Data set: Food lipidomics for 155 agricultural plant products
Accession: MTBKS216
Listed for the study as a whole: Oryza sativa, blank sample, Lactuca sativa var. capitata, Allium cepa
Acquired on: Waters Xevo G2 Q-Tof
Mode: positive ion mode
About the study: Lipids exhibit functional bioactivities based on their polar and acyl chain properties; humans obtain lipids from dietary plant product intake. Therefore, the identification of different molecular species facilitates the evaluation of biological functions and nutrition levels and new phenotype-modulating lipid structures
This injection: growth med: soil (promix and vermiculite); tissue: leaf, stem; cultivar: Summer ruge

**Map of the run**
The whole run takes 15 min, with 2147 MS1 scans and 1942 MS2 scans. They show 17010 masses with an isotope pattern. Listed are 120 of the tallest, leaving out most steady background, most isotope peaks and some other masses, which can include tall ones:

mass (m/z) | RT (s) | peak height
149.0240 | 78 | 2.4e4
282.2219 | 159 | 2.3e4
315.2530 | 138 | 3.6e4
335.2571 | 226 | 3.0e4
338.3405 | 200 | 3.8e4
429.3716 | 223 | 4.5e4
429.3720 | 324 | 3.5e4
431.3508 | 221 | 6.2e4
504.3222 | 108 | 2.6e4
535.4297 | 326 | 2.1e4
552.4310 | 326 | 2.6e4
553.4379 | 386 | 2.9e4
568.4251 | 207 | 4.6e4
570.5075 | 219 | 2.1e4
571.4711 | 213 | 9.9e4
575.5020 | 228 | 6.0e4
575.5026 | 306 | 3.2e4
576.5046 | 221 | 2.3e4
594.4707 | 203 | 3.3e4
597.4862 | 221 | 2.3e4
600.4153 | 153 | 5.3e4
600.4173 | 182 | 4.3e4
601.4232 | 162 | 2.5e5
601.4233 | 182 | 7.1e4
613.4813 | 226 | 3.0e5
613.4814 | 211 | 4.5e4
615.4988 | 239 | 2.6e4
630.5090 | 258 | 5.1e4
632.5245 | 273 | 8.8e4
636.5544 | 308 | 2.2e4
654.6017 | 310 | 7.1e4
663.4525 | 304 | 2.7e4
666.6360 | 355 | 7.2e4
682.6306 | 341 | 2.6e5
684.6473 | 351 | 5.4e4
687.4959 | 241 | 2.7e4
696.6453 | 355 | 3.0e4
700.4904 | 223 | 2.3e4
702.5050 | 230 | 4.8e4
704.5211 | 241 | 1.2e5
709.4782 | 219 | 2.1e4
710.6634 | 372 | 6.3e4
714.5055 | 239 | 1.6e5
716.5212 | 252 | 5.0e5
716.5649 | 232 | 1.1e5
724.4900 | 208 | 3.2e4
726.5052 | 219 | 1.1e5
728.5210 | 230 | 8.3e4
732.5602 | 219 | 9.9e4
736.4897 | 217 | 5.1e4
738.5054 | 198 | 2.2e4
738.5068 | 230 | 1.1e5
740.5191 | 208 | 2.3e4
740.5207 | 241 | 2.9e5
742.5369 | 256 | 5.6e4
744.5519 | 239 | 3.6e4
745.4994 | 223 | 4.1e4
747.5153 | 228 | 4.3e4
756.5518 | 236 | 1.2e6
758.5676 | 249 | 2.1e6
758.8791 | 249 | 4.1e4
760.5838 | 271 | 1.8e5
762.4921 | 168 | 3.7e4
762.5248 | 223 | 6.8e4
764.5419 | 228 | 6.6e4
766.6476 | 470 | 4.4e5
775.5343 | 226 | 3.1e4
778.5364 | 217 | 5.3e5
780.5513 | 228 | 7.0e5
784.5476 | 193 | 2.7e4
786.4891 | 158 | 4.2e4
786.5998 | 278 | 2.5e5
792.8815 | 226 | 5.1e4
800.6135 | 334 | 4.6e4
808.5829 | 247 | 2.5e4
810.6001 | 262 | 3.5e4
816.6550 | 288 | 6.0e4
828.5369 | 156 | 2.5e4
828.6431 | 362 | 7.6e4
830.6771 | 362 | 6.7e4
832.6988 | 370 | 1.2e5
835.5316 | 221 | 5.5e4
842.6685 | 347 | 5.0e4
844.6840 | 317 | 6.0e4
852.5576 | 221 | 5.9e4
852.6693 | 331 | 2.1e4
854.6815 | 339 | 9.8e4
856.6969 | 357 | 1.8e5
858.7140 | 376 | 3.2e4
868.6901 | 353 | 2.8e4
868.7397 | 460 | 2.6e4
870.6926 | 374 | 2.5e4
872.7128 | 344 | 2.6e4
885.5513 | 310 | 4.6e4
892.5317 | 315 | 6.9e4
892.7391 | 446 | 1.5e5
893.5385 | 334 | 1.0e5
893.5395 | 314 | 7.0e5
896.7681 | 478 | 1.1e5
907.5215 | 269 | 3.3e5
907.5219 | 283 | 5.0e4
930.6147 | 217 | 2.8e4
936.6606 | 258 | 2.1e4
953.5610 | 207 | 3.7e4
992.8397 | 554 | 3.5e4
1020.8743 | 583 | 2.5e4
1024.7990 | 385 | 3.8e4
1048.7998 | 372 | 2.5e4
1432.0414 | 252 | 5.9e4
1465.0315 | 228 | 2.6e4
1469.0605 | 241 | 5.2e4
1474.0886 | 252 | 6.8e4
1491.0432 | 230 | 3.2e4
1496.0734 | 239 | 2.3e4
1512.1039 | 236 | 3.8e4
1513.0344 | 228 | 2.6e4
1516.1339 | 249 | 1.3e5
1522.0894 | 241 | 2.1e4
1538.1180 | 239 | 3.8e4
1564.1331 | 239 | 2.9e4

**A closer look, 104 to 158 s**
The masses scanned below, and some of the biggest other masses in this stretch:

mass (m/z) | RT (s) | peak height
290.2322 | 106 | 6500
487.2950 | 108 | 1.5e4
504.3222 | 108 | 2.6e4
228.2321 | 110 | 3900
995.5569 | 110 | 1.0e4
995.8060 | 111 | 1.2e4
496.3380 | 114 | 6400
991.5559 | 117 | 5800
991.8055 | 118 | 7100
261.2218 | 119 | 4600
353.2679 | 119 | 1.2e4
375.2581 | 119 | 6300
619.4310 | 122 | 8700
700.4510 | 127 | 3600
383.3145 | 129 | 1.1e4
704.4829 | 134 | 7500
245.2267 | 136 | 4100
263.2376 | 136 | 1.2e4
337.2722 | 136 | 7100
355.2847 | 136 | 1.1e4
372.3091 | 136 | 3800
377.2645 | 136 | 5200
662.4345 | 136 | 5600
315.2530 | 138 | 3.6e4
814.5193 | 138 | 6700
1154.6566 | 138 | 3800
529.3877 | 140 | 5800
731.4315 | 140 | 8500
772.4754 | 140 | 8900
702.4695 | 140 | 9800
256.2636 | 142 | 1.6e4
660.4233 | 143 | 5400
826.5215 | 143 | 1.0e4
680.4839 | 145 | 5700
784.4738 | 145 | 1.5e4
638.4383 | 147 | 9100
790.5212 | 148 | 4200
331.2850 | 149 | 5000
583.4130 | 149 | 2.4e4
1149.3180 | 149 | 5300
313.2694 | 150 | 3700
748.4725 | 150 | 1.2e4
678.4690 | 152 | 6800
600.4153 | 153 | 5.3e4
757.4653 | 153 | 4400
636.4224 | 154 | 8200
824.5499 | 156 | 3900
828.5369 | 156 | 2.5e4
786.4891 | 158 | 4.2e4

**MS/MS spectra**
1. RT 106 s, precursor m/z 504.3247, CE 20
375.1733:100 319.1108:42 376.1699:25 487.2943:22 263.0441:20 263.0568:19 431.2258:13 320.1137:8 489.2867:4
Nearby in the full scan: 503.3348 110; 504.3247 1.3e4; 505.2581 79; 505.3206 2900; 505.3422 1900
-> Best ion formula, uncertain: C29H47NO4P+.
Annotated peaks: 263.0441: C13H12O4P+ | 319.1108: C17H20O4P+ | 375.1733: C21H28O4P+ | 376.1699: C20H27NO4P+ | 487.2943: C29H44O4P+

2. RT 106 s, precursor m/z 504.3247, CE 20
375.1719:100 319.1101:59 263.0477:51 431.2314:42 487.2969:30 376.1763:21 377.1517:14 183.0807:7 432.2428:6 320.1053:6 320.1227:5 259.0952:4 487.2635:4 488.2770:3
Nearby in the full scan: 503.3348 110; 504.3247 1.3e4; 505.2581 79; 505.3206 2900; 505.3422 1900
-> Tentatively CC(C)(C)c1cc2c(c(C(C)(C)C)c1)OP(=O)(O)Oc1c(cc(C(C)(C)C)cc1C(C)(C)C)C2 (C29H43O4P, [M+NH4]+).
Annotated peaks: 183.0807: C13H11O+ | 319.1101: C17H20O4P+ | 320.1053: C16H19NO4P+ | 375.1719: C21H28O4P+ | 431.2314: C25H36O4P+ | 487.2969: C29H44O4P+
Structure candidates for C29H43O4P [M+NH4]+, most likely first: 0.61 CC(C)(C)c1cc2c(c(C(C)(C)C)c1)OP(=O)(O)Oc1c(cc(C(C)(C)C)cc1C(C)(C)C)C2 | 0.39 something else

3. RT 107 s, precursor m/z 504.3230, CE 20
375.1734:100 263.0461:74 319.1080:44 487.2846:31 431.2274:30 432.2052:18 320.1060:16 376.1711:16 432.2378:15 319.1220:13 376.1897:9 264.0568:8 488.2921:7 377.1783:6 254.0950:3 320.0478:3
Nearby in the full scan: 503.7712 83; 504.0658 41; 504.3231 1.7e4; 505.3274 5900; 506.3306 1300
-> Best ion formula, uncertain: C29H47NO4P+.
Annotated peaks: 263.0461: C13H12O4P+ | 319.1080: C17H20O4P+ | 320.1060: C16H19NO4P+ | 375.1734: C21H28O4P+ | 376.1711: C20H27NO4P+ | 488.2921: C28H43NO4P+
Structure candidates for C29H43O4P [M+NH4]+, most likely first: 0.49 CC(C)(C)c1cc2c(c(C(C)(C)C)c1)OP(=O)(O)Oc1c(cc(C(C)(C)C)cc1C(C)(C)C)C2 | 0.51 something else

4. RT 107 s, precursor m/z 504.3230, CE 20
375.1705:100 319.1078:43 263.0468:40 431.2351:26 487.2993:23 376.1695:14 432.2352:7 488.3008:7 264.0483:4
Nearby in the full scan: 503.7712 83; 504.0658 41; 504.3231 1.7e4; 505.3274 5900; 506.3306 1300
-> Tentatively CC(C)(C)c1cc2c(c(C(C)(C)C)c1)OP(=O)(O)Oc1c(cc(C(C)(C)C)cc1C(C)(C)C)C2 (C29H43O4P, [M+NH4]+).
Annotated peaks: 319.1078: C17H20O4P+ | 375.1705: C21H28O4P+ | 376.1695: C20H27NO4P+ | 431.2351: C25H36O4P+ | 487.2993: C29H44O4P+
Structure candidates for C29H43O4P [M+NH4]+, most likely first: 0.62 CC(C)(C)c1cc2c(c(C(C)(C)C)c1)OP(=O)(O)Oc1c(cc(C(C)(C)C)cc1C(C)(C)C)C2 | 0.38 something else

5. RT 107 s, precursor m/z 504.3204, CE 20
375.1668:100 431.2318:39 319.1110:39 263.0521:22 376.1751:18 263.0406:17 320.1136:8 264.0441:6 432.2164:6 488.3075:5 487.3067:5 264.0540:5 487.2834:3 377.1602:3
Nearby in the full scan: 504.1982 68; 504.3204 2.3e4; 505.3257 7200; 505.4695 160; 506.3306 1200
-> Best ion formula, uncertain: C29H47NO4P+. Some main peaks are unassigned, so the spectrum may be mixed.

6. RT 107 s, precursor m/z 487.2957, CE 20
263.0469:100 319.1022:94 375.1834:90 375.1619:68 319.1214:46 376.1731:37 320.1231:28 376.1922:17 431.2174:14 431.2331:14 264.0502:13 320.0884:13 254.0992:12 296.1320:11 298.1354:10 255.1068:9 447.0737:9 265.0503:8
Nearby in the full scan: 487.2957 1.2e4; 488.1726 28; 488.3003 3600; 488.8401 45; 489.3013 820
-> Comes out with scan 2, and together they fit one molecule, C29H43O4P, as [M+NH4]+ there and [M+H]+ here. The ion is then C29H44O4P+.

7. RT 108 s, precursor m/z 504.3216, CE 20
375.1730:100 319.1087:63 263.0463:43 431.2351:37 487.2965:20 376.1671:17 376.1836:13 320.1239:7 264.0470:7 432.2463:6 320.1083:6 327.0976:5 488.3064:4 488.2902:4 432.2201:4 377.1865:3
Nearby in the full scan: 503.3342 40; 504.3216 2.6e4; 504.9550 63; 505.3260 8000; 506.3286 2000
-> Tentatively CC(C)(C)c1cc2c(c(C(C)(C)C)c1)OP(=O)(O)Oc1c(cc(C(C)(C)C)cc1C(C)(C)C)C2 (C29H43O4P, [M+NH4]+).
Annotated peaks: 319.1087: C17H20O4P+ | 320.1083: C16H19NO4P+ | 375.1730: C21H28O4P+ | 376.1671: C20H27NO4P+ | 431.2351: C25H36O4P+ | 487.2965: C29H44O4P+
Structure candidates for C29H43O4P [M+NH4]+, most likely first: 0.61 CC(C)(C)c1cc2c(c(C(C)(C)C)c1)OP(=O)(O)Oc1c(cc(C(C)(C)C)cc1C(C)(C)C)C2 | 0.39 something else

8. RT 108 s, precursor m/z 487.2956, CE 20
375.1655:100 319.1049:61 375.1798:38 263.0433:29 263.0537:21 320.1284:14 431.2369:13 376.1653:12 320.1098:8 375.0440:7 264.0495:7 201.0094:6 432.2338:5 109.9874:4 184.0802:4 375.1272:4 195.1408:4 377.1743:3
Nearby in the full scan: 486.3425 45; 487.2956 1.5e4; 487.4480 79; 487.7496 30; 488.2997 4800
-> Elutes with scan 2, and together they fit one molecule, C29H43O4P, as [M+NH4]+ there and [M+H]+ here. That would make the ion C29H44O4P+.

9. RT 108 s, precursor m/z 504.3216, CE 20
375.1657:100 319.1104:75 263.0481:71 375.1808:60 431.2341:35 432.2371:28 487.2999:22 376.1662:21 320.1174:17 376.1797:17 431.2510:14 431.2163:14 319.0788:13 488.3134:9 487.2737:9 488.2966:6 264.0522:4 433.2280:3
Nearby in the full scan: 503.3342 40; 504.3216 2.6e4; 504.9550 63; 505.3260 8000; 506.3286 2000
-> Best ion formula, uncertain: C29H47NO4P+.

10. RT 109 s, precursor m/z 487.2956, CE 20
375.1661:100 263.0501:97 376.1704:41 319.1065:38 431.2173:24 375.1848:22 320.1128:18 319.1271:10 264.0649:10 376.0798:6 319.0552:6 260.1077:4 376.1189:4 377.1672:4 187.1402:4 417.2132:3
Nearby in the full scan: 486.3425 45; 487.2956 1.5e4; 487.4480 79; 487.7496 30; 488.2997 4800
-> Appears at about the same time as scan 2, and the two masses fit one molecule, C29H43O4P, as [M+NH4]+ there and [M+H]+ here. So this ion is probably C29H44O4P+.

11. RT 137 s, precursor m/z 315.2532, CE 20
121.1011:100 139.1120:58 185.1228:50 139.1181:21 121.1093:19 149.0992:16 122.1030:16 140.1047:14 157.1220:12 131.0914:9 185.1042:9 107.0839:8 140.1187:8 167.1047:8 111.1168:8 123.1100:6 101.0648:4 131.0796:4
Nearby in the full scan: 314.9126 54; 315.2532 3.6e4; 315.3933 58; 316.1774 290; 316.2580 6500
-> Ion C18H35O4+, likely [M+H]+ of C18H34O4; structure open.
Annotated peaks: 107.0839: C8H11+ | 111.1168: C8H15+ | 121.1011: C9H13+ | 139.1120: C9H15O+ | 157.1220: C9H17O2+
Structure candidates for C18H34O4 [M+H]+, most likely first: 0.26 Dibutyl sebacate, CCCCOC(=O)CCCCCCCCC(=O)OCCCC | 0.05 bis(2-methylpropyl) decanedioate, CC(C)COC(=O)CCCCCCCCC(=O)OCC(C)C | 0.05 10-octoxy-10-oxodecanoic acid, CCCCCCCCOC(=O)CCCCCCCCC(=O)O | 0.64 something else

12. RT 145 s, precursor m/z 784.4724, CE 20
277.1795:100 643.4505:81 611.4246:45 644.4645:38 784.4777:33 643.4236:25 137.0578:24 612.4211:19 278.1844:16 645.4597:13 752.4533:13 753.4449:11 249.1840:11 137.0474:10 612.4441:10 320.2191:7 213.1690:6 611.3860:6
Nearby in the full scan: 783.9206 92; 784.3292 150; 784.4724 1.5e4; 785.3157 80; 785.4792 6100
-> Losses from the precursor: CH4O to 752.4533, C2H8NO4P to 643.4505.

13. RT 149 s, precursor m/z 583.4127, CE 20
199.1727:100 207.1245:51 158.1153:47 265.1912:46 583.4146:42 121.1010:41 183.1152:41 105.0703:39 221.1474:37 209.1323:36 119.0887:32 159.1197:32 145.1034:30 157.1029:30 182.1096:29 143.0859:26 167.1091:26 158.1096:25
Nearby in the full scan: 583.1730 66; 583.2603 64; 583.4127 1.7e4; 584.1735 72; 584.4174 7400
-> Best ion formula, uncertain: C40H55O3+. Some main peaks are unassigned, so the spectrum may be mixed.

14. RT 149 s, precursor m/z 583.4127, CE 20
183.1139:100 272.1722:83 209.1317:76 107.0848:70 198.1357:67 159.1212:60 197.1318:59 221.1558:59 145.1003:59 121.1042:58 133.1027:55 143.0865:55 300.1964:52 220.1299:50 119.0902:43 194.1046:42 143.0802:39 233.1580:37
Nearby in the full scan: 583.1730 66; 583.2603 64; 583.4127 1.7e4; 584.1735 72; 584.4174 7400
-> Best ion formula, uncertain: C40H55O3+. Some main peaks are unassigned, so the spectrum may be mixed.

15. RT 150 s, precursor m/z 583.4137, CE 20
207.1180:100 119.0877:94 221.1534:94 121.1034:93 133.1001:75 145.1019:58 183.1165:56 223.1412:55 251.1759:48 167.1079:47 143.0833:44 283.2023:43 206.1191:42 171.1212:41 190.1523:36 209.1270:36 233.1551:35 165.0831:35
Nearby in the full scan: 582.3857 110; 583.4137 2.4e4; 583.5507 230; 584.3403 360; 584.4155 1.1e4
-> Best ion formula, uncertain: C40H55O3+. Some main peaks are unassigned, so the spectrum may be mixed.

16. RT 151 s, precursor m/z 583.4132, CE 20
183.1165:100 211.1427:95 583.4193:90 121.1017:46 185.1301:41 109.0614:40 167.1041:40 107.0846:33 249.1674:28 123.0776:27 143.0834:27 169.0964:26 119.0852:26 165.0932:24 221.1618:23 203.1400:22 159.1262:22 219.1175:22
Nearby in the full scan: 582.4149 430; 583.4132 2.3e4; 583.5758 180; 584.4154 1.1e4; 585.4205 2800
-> Best ion formula, uncertain: C40H55O3+. Some main peaks are unassigned, so the spectrum may be mixed.

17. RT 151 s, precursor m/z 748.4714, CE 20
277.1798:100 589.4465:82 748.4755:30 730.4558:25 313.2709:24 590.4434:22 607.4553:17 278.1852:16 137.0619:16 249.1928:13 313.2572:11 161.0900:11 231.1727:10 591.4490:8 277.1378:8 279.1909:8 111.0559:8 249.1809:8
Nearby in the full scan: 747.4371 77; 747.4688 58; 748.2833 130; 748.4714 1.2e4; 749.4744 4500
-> Best ion formula, uncertain: C38H71NO11P+.
Annotated peaks: 231.1727: C16H23O+ | 277.1798: C17H25O3+ | 313.2709: C19H37O3+ | 589.4465: C36H61O6+ | 590.4434: C35H60NO6+ | 607.4553: C36H63O7+ | 748.4755: precursor

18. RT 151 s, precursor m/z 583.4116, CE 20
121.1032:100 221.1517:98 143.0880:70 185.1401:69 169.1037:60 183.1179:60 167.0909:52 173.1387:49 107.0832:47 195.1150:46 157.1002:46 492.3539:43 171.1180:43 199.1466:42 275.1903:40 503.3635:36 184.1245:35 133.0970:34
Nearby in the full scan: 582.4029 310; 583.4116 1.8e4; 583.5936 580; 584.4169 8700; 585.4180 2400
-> Composition C40H55O3+; not identified further. This scan alone may not settle the call. Some main peaks are unassigned, so the spectrum may be mixed.

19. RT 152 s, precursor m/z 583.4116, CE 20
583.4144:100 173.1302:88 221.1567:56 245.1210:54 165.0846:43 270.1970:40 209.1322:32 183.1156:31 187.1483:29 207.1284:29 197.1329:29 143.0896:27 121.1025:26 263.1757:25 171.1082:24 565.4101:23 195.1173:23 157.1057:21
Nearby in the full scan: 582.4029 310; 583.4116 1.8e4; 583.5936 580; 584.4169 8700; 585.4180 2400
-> Composition C40H55O3+; not identified further. This scan alone may not settle the call. Some main peaks are unassigned, so the spectrum may be mixed.

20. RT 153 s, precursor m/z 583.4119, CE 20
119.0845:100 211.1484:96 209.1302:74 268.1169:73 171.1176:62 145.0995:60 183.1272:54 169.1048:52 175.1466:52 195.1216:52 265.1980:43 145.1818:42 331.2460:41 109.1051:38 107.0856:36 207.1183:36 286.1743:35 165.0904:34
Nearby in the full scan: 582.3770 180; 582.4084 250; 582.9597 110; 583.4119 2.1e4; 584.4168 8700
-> Best ion formula, uncertain: C40H55O3+.
Annotated peaks: 107.0856: C8H11+ | 119.0845: C9H11+ | 145.0995: C11H13+ | 165.0904: C10H13O2+ | 171.1176: C13H15+ | 175.1466: C13H19+ | 207.1183: C16H15+ | 209.1302: C16H17+ | 211.1484: C16H19+ | 265.1980: C20H25+
Structure candidates, most likely first: 0.25 violaxanthin, CC(C=CC=C(C)C=CC12OC1(C)CC(O)CC2(C)C)=CC=CC=C(C)C=CC=C(C)C=CC12OC1(C)CC(O)CC2(C)C as [M+H-H2O]+ | 0.04 Adonixanthin, CC(C=CC=C(C)C=CC1=C(C)CC(O)CC1(C)C)=CC=CC=C(C)C=CC=C(C)C=CC1=C(C)C(=O)C(O)CC1(C)C as [M+H]+ | 0.71 something else

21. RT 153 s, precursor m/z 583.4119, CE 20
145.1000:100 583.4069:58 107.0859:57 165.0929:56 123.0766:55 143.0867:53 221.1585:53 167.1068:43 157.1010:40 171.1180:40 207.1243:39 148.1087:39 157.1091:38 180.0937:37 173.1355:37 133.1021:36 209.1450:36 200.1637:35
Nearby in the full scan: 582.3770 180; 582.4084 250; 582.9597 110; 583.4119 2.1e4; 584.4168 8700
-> Small ions: 107.0859 C8H11+.

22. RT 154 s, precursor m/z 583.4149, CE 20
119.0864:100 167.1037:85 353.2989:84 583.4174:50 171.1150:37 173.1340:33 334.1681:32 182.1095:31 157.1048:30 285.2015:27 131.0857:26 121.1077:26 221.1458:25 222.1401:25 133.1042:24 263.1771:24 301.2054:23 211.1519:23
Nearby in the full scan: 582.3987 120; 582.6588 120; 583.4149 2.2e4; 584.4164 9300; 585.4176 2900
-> Best ion formula, uncertain: C40H55O3+. Some main peaks are unassigned, so the spectrum may be mixed.

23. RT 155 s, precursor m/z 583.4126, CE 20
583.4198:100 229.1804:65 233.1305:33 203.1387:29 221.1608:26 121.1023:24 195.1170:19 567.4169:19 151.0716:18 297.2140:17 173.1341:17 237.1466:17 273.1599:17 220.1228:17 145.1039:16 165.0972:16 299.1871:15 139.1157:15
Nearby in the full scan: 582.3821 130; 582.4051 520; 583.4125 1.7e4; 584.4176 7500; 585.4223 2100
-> Best ion formula, uncertain: C40H55O3+. This scan alone may not settle the call.

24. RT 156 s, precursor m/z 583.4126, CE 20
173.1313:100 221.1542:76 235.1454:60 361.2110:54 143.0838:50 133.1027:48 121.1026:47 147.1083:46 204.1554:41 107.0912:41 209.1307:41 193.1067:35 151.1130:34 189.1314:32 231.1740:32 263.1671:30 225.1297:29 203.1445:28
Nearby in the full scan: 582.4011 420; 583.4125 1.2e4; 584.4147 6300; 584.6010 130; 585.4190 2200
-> Best ion formula, uncertain: C40H55O3+.
Annotated peaks: 121.1026: C9H13+ | 133.1027: C10H13+ | 143.0838: C11H11+ | 151.1130: C10H15O+ | 173.1313: C13H17+ | 203.1445: C14H19O+ | 209.1307: C16H17+ | 221.1542: C14H21O2+ | 225.1297: C16H17O+ | 231.1740: C16H23O+ | 263.1671: C16H23O3+
Structure candidates for C40H56O4 [M+H-H2O]+, most likely first: 0.25 violaxanthin, CC(C=CC=C(C)C=CC12OC1(C)CC(O)CC2(C)C)=CC=CC=C(C)C=CC=C(C)C=CC12OC1(C)CC(O)CC2(C)C | 0.75 something else

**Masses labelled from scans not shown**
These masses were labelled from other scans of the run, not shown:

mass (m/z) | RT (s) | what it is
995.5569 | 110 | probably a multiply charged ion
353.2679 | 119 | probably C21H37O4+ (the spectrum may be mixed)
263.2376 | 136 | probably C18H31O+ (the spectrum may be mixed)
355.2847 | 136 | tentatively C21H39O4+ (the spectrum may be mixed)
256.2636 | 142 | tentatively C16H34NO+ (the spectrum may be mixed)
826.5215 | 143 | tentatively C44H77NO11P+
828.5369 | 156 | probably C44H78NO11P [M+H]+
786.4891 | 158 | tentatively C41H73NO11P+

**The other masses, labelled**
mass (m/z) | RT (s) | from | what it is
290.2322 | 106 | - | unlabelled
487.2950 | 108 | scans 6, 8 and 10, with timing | probably [M+H]+ of the molecule that gives 504.3222 (C29H43O4P), usually a lab contaminant
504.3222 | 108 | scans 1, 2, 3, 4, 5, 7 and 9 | tentatively CC(C)(C)c1cc2c(c(C(C)(C)C)c1)OP(=O)(O)Oc1c(cc(C(C)(C)C)cc1C(C)(C)C)C2, C29H43O4P [M+NH4]+, usually a lab contaminant
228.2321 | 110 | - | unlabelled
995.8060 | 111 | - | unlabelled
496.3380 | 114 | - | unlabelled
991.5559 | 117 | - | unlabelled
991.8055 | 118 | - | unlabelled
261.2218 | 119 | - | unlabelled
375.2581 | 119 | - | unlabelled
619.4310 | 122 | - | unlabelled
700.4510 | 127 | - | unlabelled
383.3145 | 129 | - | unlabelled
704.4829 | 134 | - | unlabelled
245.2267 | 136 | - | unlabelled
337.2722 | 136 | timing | probably [M+H-H2O]+ of the molecule that gives 355.2847 (tentatively C21H38O4)
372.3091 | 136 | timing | probably [M+NH4]+ of the molecule that gives 355.2847 (tentatively C21H38O4)
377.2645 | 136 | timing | probably [M+Na]+ of the molecule that gives 355.2847 (tentatively C21H38O4)
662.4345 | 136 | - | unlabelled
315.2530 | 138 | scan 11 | probably C18H34O4 [M+H]+
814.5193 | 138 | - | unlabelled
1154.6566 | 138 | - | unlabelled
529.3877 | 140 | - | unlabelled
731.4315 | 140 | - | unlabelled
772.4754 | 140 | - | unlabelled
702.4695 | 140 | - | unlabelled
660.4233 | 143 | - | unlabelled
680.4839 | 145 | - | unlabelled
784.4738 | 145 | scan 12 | unlabelled
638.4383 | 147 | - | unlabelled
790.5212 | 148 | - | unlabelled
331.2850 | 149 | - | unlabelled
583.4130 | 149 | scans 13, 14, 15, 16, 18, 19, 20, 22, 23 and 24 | tentatively C40H55O3+ (the spectrum may be mixed)
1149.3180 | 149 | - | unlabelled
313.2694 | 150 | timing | probably an in-source fragment of the molecule that gives 748.4725 (tentatively C38H71NO11P+)
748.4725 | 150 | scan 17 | tentatively C38H71NO11P+
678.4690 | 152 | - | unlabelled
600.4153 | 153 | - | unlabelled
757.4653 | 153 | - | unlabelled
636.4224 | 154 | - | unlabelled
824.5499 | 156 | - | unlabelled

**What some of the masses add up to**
- At 108 s, 2 masses probably come from one molecule, tentatively CC(C)(C)c1cc2c(c(C(C)(C)C)c1)OP(=O)(O)Oc1c(cc(C(C)(C)C)cc1C(C)(C)C)C2 (C29H43O4P), usually a lab contaminant: 504.3222 [M+NH4]+ and 487.2950 [M+H]+.
- At 136 s, 4 masses probably come from one molecule, C21H38O4: 355.2847 [M+H]+, 377.2645 [M+Na]+, 372.3091 [M+NH4]+ and 337.2722 [M+H-H2O]+.